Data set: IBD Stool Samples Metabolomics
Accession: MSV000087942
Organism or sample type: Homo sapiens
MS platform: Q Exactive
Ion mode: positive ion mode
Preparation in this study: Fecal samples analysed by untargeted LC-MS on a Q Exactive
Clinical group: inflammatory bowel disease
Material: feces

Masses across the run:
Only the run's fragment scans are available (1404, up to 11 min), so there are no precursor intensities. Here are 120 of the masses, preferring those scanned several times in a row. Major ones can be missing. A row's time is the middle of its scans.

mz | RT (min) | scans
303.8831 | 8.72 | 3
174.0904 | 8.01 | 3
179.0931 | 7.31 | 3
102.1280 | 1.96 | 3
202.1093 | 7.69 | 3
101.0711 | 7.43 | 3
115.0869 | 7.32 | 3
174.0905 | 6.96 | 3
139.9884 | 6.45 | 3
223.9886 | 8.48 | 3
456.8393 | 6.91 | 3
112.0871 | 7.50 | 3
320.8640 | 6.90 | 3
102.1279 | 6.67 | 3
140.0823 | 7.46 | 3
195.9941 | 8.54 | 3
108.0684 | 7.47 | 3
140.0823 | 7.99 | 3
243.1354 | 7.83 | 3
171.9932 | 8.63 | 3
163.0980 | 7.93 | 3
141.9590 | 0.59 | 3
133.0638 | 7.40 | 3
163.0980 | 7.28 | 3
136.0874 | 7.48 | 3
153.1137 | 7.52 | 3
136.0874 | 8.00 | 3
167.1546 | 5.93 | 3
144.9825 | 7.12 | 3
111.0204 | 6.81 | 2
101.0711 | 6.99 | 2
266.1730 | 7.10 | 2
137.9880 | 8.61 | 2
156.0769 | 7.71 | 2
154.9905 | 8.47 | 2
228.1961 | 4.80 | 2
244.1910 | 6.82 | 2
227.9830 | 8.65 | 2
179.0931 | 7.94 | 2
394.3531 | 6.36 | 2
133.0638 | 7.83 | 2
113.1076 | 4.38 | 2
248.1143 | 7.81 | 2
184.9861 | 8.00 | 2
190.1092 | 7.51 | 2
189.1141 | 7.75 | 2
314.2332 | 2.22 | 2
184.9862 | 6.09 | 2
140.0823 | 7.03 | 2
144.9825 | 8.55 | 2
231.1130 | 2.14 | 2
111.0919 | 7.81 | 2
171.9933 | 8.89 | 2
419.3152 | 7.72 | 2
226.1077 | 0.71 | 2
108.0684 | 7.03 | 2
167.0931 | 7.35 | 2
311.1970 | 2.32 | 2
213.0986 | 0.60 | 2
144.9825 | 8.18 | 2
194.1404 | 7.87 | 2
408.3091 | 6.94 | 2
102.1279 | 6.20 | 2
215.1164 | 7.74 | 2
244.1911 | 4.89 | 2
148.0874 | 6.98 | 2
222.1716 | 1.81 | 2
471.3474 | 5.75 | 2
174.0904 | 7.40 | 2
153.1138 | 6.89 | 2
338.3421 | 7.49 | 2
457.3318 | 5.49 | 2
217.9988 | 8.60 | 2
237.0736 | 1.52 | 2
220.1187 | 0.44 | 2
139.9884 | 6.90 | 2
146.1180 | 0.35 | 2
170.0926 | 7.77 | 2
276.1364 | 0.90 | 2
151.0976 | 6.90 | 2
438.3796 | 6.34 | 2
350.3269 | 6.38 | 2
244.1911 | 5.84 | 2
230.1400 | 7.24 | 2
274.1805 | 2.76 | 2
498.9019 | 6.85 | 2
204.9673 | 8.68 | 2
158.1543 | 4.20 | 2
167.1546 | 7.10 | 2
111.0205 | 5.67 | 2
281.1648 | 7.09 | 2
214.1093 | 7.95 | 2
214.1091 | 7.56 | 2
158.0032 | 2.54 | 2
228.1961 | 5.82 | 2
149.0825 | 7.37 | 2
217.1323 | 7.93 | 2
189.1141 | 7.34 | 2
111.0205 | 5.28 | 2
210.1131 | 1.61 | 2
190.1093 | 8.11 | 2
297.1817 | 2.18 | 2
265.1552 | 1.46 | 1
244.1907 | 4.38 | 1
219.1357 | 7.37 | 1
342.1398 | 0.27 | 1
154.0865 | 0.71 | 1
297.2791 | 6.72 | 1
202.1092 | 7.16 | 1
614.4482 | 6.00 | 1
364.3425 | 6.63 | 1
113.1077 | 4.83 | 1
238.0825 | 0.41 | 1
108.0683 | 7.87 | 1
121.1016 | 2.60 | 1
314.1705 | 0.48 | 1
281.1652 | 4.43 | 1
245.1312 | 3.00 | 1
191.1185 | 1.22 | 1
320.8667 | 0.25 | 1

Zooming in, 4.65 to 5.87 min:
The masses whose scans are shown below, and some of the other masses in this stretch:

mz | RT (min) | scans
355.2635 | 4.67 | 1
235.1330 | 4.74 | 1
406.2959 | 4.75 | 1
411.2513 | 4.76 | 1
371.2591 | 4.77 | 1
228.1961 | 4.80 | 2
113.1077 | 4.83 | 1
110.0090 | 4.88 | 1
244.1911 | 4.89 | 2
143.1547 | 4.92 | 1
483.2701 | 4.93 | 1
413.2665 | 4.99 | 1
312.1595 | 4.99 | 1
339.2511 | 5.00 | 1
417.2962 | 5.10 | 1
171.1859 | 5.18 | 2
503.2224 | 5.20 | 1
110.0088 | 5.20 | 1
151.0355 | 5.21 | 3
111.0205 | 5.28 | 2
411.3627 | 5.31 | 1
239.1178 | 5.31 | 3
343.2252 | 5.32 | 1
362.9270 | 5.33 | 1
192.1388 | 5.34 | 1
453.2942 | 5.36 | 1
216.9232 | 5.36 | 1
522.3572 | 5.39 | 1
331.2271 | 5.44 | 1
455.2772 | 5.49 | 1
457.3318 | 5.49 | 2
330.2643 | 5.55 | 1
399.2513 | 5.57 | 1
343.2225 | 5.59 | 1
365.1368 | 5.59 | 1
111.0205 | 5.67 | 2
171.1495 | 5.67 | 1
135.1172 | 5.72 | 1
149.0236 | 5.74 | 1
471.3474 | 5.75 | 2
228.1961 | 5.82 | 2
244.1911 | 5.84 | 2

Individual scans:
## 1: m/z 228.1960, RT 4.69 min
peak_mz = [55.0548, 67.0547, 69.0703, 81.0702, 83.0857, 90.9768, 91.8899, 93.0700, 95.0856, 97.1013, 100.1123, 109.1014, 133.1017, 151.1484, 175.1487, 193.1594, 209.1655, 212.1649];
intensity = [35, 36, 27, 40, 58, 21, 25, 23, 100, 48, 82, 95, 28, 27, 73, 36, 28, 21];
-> Composition C13H26NO2+; not identified further. (p = 1.00).
Peaks:
  m/z 55.0548 C4H7+ loss of C9H19NO2
  m/z 67.0547 C5H7+ loss of C8H19NO2
  m/z 69.0703 C5H9+ loss of C8H17NO2
  m/z 81.0702 C6H9+ loss of C7H17NO2
  m/z 83.0857 C6H11+ loss of C7H15NO2
  m/z 93.0700 C7H9+
  m/z 95.0856 C7H11+ loss of C6H15NO2
  m/z 97.1013 C7H13+ loss of C6H13NO2
  m/z 100.1123 C6H14N+ loss of C7H12O2
  m/z 109.1014 C8H13+ loss of C5H13NO2
  m/z 133.1017 C10H13+
  m/z 151.1484 C11H19+ loss of C2H7NO2
  m/z 175.1487 C13H19+ loss of 2 H2O + NH3
  m/z 193.1594 C13H21O+ loss of H2O + NH3
  m/z 212.1649 C12H22NO2+ loss of CH4

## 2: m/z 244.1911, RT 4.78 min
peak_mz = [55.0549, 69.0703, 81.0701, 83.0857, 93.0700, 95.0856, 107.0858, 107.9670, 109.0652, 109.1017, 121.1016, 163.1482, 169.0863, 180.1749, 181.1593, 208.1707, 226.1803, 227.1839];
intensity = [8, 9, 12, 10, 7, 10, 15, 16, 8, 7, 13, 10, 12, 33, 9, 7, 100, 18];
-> Likely formula C13H25NO3 ([M+H]+, ion C13H26NO3+). (p = 0.95).
Possible structures for C13H25NO3 [M+H]+ (probability):
  0.13 13-amino-13-oxotridecanoic acid, NC(=O)CCCCCCCCCCCC(=O)O (in silico)
  0.05 N-Undecanoylglycine, CCCCCCCCCCC(=O)NCC(=O)O
  0.82 other
Peaks:
  m/z 55.0549 C4H7+ loss of C9H19NO3
  m/z 69.0703 C5H9+ loss of C8H17NO3
  m/z 81.0701 C6H9+ loss of C7H17NO3
  m/z 83.0857 C6H11+ loss of C7H15NO3
  m/z 93.0700 C7H9+
  m/z 95.0856 C7H11+ loss of C6H15NO3
  m/z 107.0858 C8H11+
  m/z 109.0652 C7H9O+
  m/z 109.1017 C8H13+ loss of C5H13NO3
  m/z 121.1016 C9H13+
  m/z 163.1482 C12H19+
  m/z 180.1749 C12H22N+ loss of CH2O2 + H2O
  m/z 181.1593 C12H21O+ loss of CH5NO2
  m/z 208.1707 C13H22NO+ loss of 2 H2O
  m/z 226.1803 C13H24NO2+ loss of H2O

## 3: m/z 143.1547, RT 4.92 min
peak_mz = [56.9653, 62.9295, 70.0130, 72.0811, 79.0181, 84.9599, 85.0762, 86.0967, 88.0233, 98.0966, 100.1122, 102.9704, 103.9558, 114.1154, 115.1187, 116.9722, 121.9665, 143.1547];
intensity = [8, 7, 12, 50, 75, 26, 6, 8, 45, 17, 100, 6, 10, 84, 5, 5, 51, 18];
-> Composition C8H19N2+; not identified further. (p = 0.90).
Peaks:
  m/z 72.0811 C4H10N+ loss of C4H9N
  m/z 85.0762 C4H9N2+ loss of C4H10
  m/z 86.0967 C5H12N+ loss of C3H7N
  m/z 98.0966 C6H12N+ loss of C2H7N
  m/z 100.1122 C6H14N+ loss of C2H5N
  m/z 143.1547 C8H19N2+ (precursor)

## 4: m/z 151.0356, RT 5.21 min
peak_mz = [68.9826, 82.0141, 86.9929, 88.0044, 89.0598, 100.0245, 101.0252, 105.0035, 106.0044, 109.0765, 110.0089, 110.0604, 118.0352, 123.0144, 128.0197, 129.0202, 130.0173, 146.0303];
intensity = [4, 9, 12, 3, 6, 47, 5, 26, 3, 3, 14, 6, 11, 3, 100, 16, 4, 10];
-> Likely magnesium adduct ion: MgC5H7N2O2+. (p = 0.79)

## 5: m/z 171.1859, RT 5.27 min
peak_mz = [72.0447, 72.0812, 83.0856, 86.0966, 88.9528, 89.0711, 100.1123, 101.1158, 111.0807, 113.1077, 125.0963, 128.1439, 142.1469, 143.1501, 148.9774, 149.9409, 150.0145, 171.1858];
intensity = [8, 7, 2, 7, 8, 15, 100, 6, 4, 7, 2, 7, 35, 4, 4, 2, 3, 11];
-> Likely formula C10H22N2 ([M+H]+, ion C10H23N2+). (p = 0.88).
Possible structures for C10H22N2 [M+H]+ (probability):
  0.17 N,N,N',N'-tetraethylethene-1,2-diamine, CCN(C=CN(CC)CC)CC
  0.83 other
Peaks:
  m/z 72.0812 C4H10N+ loss of C6H13N
  m/z 86.0966 C5H12N+ loss of C5H11N
  m/z 100.1123 C6H14N+ loss of C4H9N
  m/z 113.1077 C6H13N2+ loss of C4H10
  m/z 128.1439 C8H18N+ loss of C2H5N
  m/z 171.1858 C10H23N2+ (precursor)

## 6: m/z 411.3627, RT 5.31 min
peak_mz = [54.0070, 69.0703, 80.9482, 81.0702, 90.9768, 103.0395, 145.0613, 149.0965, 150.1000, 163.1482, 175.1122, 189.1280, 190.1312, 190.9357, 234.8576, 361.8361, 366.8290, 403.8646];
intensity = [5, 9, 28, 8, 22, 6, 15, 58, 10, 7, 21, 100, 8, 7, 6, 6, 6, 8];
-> Ion formula probably C29H47O+. (p = 0.58).
Possible structures for C29H46O [M+H]+ (probability):
  0.14 CC(C)=CCCC(C)CCCC(C)=CCCC1(C)CCc2cc(C)c(C)c(C)c2O1
  0.03 CC(C)=CCCC(C)CCCC(C)=CCCC1(C)CCc2c(C)cc(C)c(C)c2O1 (in silico)
  0.83 other
Peaks:
  m/z 69.0703 C5H9+
  m/z 81.0702 C6H9+
  m/z 149.0965 C10H13O+
  m/z 163.1482 C12H19+
  m/z 175.1122 C12H15O+
  m/z 189.1280 C13H17O+

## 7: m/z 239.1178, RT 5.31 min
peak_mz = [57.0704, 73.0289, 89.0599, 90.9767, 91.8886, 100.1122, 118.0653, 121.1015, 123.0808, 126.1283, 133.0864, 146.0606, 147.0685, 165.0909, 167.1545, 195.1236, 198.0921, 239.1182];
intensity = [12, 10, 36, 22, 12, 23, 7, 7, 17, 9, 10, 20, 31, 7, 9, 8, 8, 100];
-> Ion formula probably C15H15N2O+. This scan alone may not settle the call.

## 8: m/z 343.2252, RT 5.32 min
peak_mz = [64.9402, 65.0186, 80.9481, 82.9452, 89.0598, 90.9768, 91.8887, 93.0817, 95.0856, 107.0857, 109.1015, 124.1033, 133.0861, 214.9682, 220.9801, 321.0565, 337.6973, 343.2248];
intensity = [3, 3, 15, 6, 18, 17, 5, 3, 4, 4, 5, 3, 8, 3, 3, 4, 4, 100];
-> Composition C20H32NaO3+; not identified further. This ion alone may not settle the call.

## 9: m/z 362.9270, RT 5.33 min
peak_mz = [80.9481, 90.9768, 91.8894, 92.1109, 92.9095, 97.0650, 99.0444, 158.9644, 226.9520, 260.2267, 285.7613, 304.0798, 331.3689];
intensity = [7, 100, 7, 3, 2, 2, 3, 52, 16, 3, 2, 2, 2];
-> Reads as salt cluster ion. (p = 0.80)

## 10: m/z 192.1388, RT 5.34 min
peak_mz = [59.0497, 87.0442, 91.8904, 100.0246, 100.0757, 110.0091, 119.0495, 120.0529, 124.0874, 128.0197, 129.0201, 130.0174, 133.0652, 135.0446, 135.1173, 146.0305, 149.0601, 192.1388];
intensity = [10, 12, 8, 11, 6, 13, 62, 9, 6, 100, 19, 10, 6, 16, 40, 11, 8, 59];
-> Ion formula probably C12H18NO+. Some main peaks are unassigned, so the spectrum may be mixed.

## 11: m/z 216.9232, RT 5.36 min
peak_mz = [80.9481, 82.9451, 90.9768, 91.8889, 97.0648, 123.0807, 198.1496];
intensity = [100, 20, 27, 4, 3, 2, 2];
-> Likely salt cluster ion: C2O2ClF3Na3+. (p = 0.97)

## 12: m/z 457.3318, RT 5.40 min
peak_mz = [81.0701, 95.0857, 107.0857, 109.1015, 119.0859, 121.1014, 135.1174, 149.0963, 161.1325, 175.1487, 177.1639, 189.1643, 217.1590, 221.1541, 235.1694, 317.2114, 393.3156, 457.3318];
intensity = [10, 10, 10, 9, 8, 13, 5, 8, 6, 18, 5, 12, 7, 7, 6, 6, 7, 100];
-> Level 3: related to the [M+H]+ ion of enoxolone, CC1(C(=O)O)CCC2(C)CCC3(C)C(=CC(=O)C4C5(C)CCC(O)C(C)(C)C5CCC43C)C2C1, with -CH2 (-14.0157 Da). That gives C29H44O4 ([M+H]+). The link is tentative.
Peaks:
  m/z 81.0701 C6H9+
  m/z 95.0857 C7H11+
  m/z 107.0857 C8H11+
  m/z 109.1015 C8H13+
  m/z 119.0859 C9H11+
  m/z 121.1014 C9H13+
  m/z 135.1174 C10H15+
  m/z 149.0963 C10H13O+
  m/z 161.1325 C12H17+
  m/z 175.1487 C13H19+
  m/z 177.1639 C13H21+
  m/z 189.1643 C14H21+
  m/z 217.1590 C15H21O+
  m/z 221.1541 C14H21O2+
  m/z 235.1694 C15H23O2+
  m/z 317.2114 C20H29O3+ loss of C9H16O
  m/z 393.3156 C28H41O+ loss of CH2O2 + H2O
  m/z 457.3318 C29H45O4+ (precursor)

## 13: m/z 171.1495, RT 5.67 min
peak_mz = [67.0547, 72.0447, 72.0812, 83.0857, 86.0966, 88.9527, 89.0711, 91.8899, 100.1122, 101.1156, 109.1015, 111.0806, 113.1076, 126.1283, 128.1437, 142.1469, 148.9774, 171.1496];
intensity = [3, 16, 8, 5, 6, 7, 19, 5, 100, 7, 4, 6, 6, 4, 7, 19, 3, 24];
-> Likely formula C9H18N2O ([M+H]+, ion C9H19N2O+). (p = 0.91).
Possible structures for C9H18N2O [M+H]+ (probability):
  0.04 3-amino-N-cyclohexylpropanamide, NCCC(=O)NC1CCCCC1
  0.04 1-Cyclohexyl-3-ethylurea, CCNC(=O)NC1CCCCC1
  0.03 2-amino-N-cyclohexylpropanamide, CC(N)C(=O)NC1CCCCC1
  0.89 other
Peaks:
  m/z 72.0447 C3H6NO+ loss of C6H13N
  m/z 72.0812 C4H10N+ loss of C5H9NO
  m/z 83.0857 C6H11+ loss of C3H8N2O
  m/z 86.0966 C5H12N+ loss of C4H7NO
  m/z 89.0711 C3H9N2O+ loss of C6H10
  m/z 100.1122 C6H14N+ loss of C3H5NO
  m/z 111.0806 C7H11O+ loss of C2H8N2
  m/z 113.1076 C6H13N2+ loss of C3H6O
  m/z 128.1437 C8H18N+ loss of HNCO
  m/z 171.1496 C9H19N2O+ (precursor)

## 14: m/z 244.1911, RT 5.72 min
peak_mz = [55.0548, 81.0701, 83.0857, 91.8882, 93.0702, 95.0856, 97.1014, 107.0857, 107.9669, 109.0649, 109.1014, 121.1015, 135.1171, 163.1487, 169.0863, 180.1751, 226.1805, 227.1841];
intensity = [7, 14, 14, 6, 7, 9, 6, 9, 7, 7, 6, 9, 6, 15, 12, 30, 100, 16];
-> Likely formula C13H25NO3 ([M+H]+, ion C13H26NO3+). (p = 0.94).
Possible structures for C13H25NO3 [M+H]+ (probability):
  0.21 13-amino-13-oxotridecanoic acid, NC(=O)CCCCCCCCCCCC(=O)O (in silico)
  0.79 other
Peaks:
  m/z 55.0548 C4H7+ loss of C9H19NO3
  m/z 81.0701 C6H9+ loss of C7H17NO3
  m/z 83.0857 C6H11+ loss of C7H15NO3
  m/z 93.0702 C7H9+
  m/z 95.0856 C7H11+ loss of C6H15NO3
  m/z 97.1014 C7H13+ loss of C6H13NO3
  m/z 107.0857 C8H11+
  m/z 109.0649 C7H9O+
  m/z 109.1014 C8H13+ loss of C5H13NO3
  m/z 121.1015 C9H13+
  m/z 135.1171 C10H15+
  m/z 163.1487 C12H19+
  m/z 180.1751 C12H22N+ loss of CH2O2 + H2O
  m/z 226.1805 C13H24NO2+ loss of H2O

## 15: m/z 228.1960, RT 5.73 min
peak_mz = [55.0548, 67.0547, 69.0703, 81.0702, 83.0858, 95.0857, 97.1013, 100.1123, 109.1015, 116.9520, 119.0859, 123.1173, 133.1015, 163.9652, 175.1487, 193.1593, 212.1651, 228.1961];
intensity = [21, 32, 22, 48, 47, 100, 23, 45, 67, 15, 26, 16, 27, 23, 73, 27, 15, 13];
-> Composition C13H26NO2+; not identified further. (p = 1.00).
Peaks:
  m/z 55.0548 C4H7+ loss of C9H19NO2
  m/z 67.0547 C5H7+ loss of C8H19NO2
  m/z 69.0703 C5H9+ loss of C8H17NO2
  m/z 81.0702 C6H9+ loss of C7H17NO2
  m/z 83.0858 C6H11+ loss of C7H15NO2
  m/z 95.0857 C7H11+ loss of C6H15NO2
  m/z 97.1013 C7H13+ loss of C6H13NO2
  m/z 100.1123 C6H14N+ loss of C7H12O2
  m/z 109.1015 C8H13+ loss of C5H13NO2
  m/z 119.0859 C9H11+
  m/z 123.1173 C9H15+ loss of C4H11NO2
  m/z 133.1015 C10H13+
  m/z 175.1487 C13H19+ loss of 2 H2O + NH3
  m/z 193.1593 C13H21O+ loss of H2O + NH3
  m/z 212.1651 C12H22NO2+ loss of CH4
  m/z 228.1961 C13H26NO2+ (precursor)

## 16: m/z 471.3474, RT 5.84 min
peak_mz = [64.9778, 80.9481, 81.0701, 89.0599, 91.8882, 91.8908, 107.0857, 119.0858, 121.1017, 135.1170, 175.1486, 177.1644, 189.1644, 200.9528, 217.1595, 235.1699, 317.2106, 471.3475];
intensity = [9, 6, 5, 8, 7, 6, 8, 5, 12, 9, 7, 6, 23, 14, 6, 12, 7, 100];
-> [M+H]+ of C30H46O4: enoxolone, CC1(C(=O)O)CCC2(C)CCC3(C)C(=CC(=O)C4C5(C)CCC(O)C(C)(C)C5CCC43C)C2C1, or an isomer much like it. (p = 0.91).
Possible structures for C30H46O4 [M+H]+ (probability):
  0.47 enoxolone, CC1(C(=O)O)CCC2(C)CCC3(C)C(=CC(=O)C4C5(C)CCC(O)C(C)(C)C5CCC43C)C2C1
  0.12 CC1(C(=O)O)CCC2(C)CCC3(C)C(C(=O)C=C4C5(C)CCC(O)C(C)(C)C5CCC43C)C2C1
  0.09 COC(=O)C1CCC2(C)CCC3(C)C(=CC(=O)C4C5(C)CCC(O)C(C)(C)C5CCC43C)C2C1
  0.05 COC(=O)C1(C)CCC2(C)CCC3(C)C(=CC(=O)C4C5(C)CCC(O)C(C)C5CCC43C)C2C1
  0.04 CC1(OC=O)CCC2(C)CCC3(C)C(=CC(=O)C4C5(C)CCC(O)C(C)(C)C5CCC43C)C2C1
  0.23 other
Peaks:
  m/z 81.0701 C6H9+
  m/z 107.0857 C8H11+
  m/z 119.0858 C9H11+
  m/z 121.1017 C9H13+
  m/z 135.1170 C10H15+
  m/z 175.1486 C13H19+
  m/z 177.1644 C13H21+
  m/z 189.1644 C14H21+
  m/z 217.1595 C15H21O+
  m/z 235.1699 C15H23O2+
  m/z 471.3475 C30H47O4+ (precursor)

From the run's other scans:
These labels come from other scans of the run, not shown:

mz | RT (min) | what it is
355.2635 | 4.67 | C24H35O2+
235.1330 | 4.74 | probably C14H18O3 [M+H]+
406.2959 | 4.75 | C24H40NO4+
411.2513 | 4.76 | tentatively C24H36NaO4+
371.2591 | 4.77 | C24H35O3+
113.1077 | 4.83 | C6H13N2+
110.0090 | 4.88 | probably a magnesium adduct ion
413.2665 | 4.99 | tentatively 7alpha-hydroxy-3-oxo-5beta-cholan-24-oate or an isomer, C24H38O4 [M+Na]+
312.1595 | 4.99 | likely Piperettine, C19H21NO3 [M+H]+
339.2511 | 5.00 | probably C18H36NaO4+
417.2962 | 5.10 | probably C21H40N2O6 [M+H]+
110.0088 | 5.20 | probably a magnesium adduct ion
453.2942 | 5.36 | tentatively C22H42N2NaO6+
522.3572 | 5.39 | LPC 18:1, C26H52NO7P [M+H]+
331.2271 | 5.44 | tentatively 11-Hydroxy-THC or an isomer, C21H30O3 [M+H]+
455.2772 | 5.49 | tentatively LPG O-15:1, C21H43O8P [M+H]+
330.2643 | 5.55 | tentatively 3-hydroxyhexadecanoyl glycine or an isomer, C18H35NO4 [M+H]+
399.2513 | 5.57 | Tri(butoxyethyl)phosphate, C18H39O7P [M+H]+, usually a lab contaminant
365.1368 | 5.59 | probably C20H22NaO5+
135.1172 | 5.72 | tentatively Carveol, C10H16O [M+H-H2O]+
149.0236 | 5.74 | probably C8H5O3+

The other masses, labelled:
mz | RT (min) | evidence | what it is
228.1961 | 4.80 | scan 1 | C13H26NO2+
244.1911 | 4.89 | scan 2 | probably C13H25NO3 [M+H]+
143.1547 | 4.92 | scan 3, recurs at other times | C8H19N2+ (perhaps background, or a peak's tail)
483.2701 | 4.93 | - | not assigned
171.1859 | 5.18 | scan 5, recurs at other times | probably C10H22N2 [M+H]+ (perhaps background, or a peak's tail)
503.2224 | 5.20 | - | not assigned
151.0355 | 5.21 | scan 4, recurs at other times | probably a magnesium adduct ion (perhaps background, or a peak's tail)
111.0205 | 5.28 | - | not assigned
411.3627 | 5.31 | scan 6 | tentatively C29H47O+
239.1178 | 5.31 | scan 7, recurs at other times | tentatively C15H15N2O+ (perhaps background, or a peak's tail)
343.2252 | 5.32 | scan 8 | probably C20H32NaO3+
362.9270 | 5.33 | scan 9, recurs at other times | probably a salt cluster ion (perhaps background, or a peak's tail)
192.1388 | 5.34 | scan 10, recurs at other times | tentatively C12H18NO+ (the spectrum may be mixed) (perhaps background, or a peak's tail)
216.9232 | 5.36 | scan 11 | probably a salt cluster ion
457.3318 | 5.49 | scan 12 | probably C29H44O4 [M+H]+
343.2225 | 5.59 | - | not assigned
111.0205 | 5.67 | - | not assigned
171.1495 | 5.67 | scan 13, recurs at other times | probably C9H18N2O [M+H]+ (perhaps background, or a peak's tail)
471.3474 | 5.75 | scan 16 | enoxolone or an isomer, C30H46O4 [M+H]+
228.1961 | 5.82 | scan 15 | C13H26NO2+
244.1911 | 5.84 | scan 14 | probably C13H25NO3 [M+H]+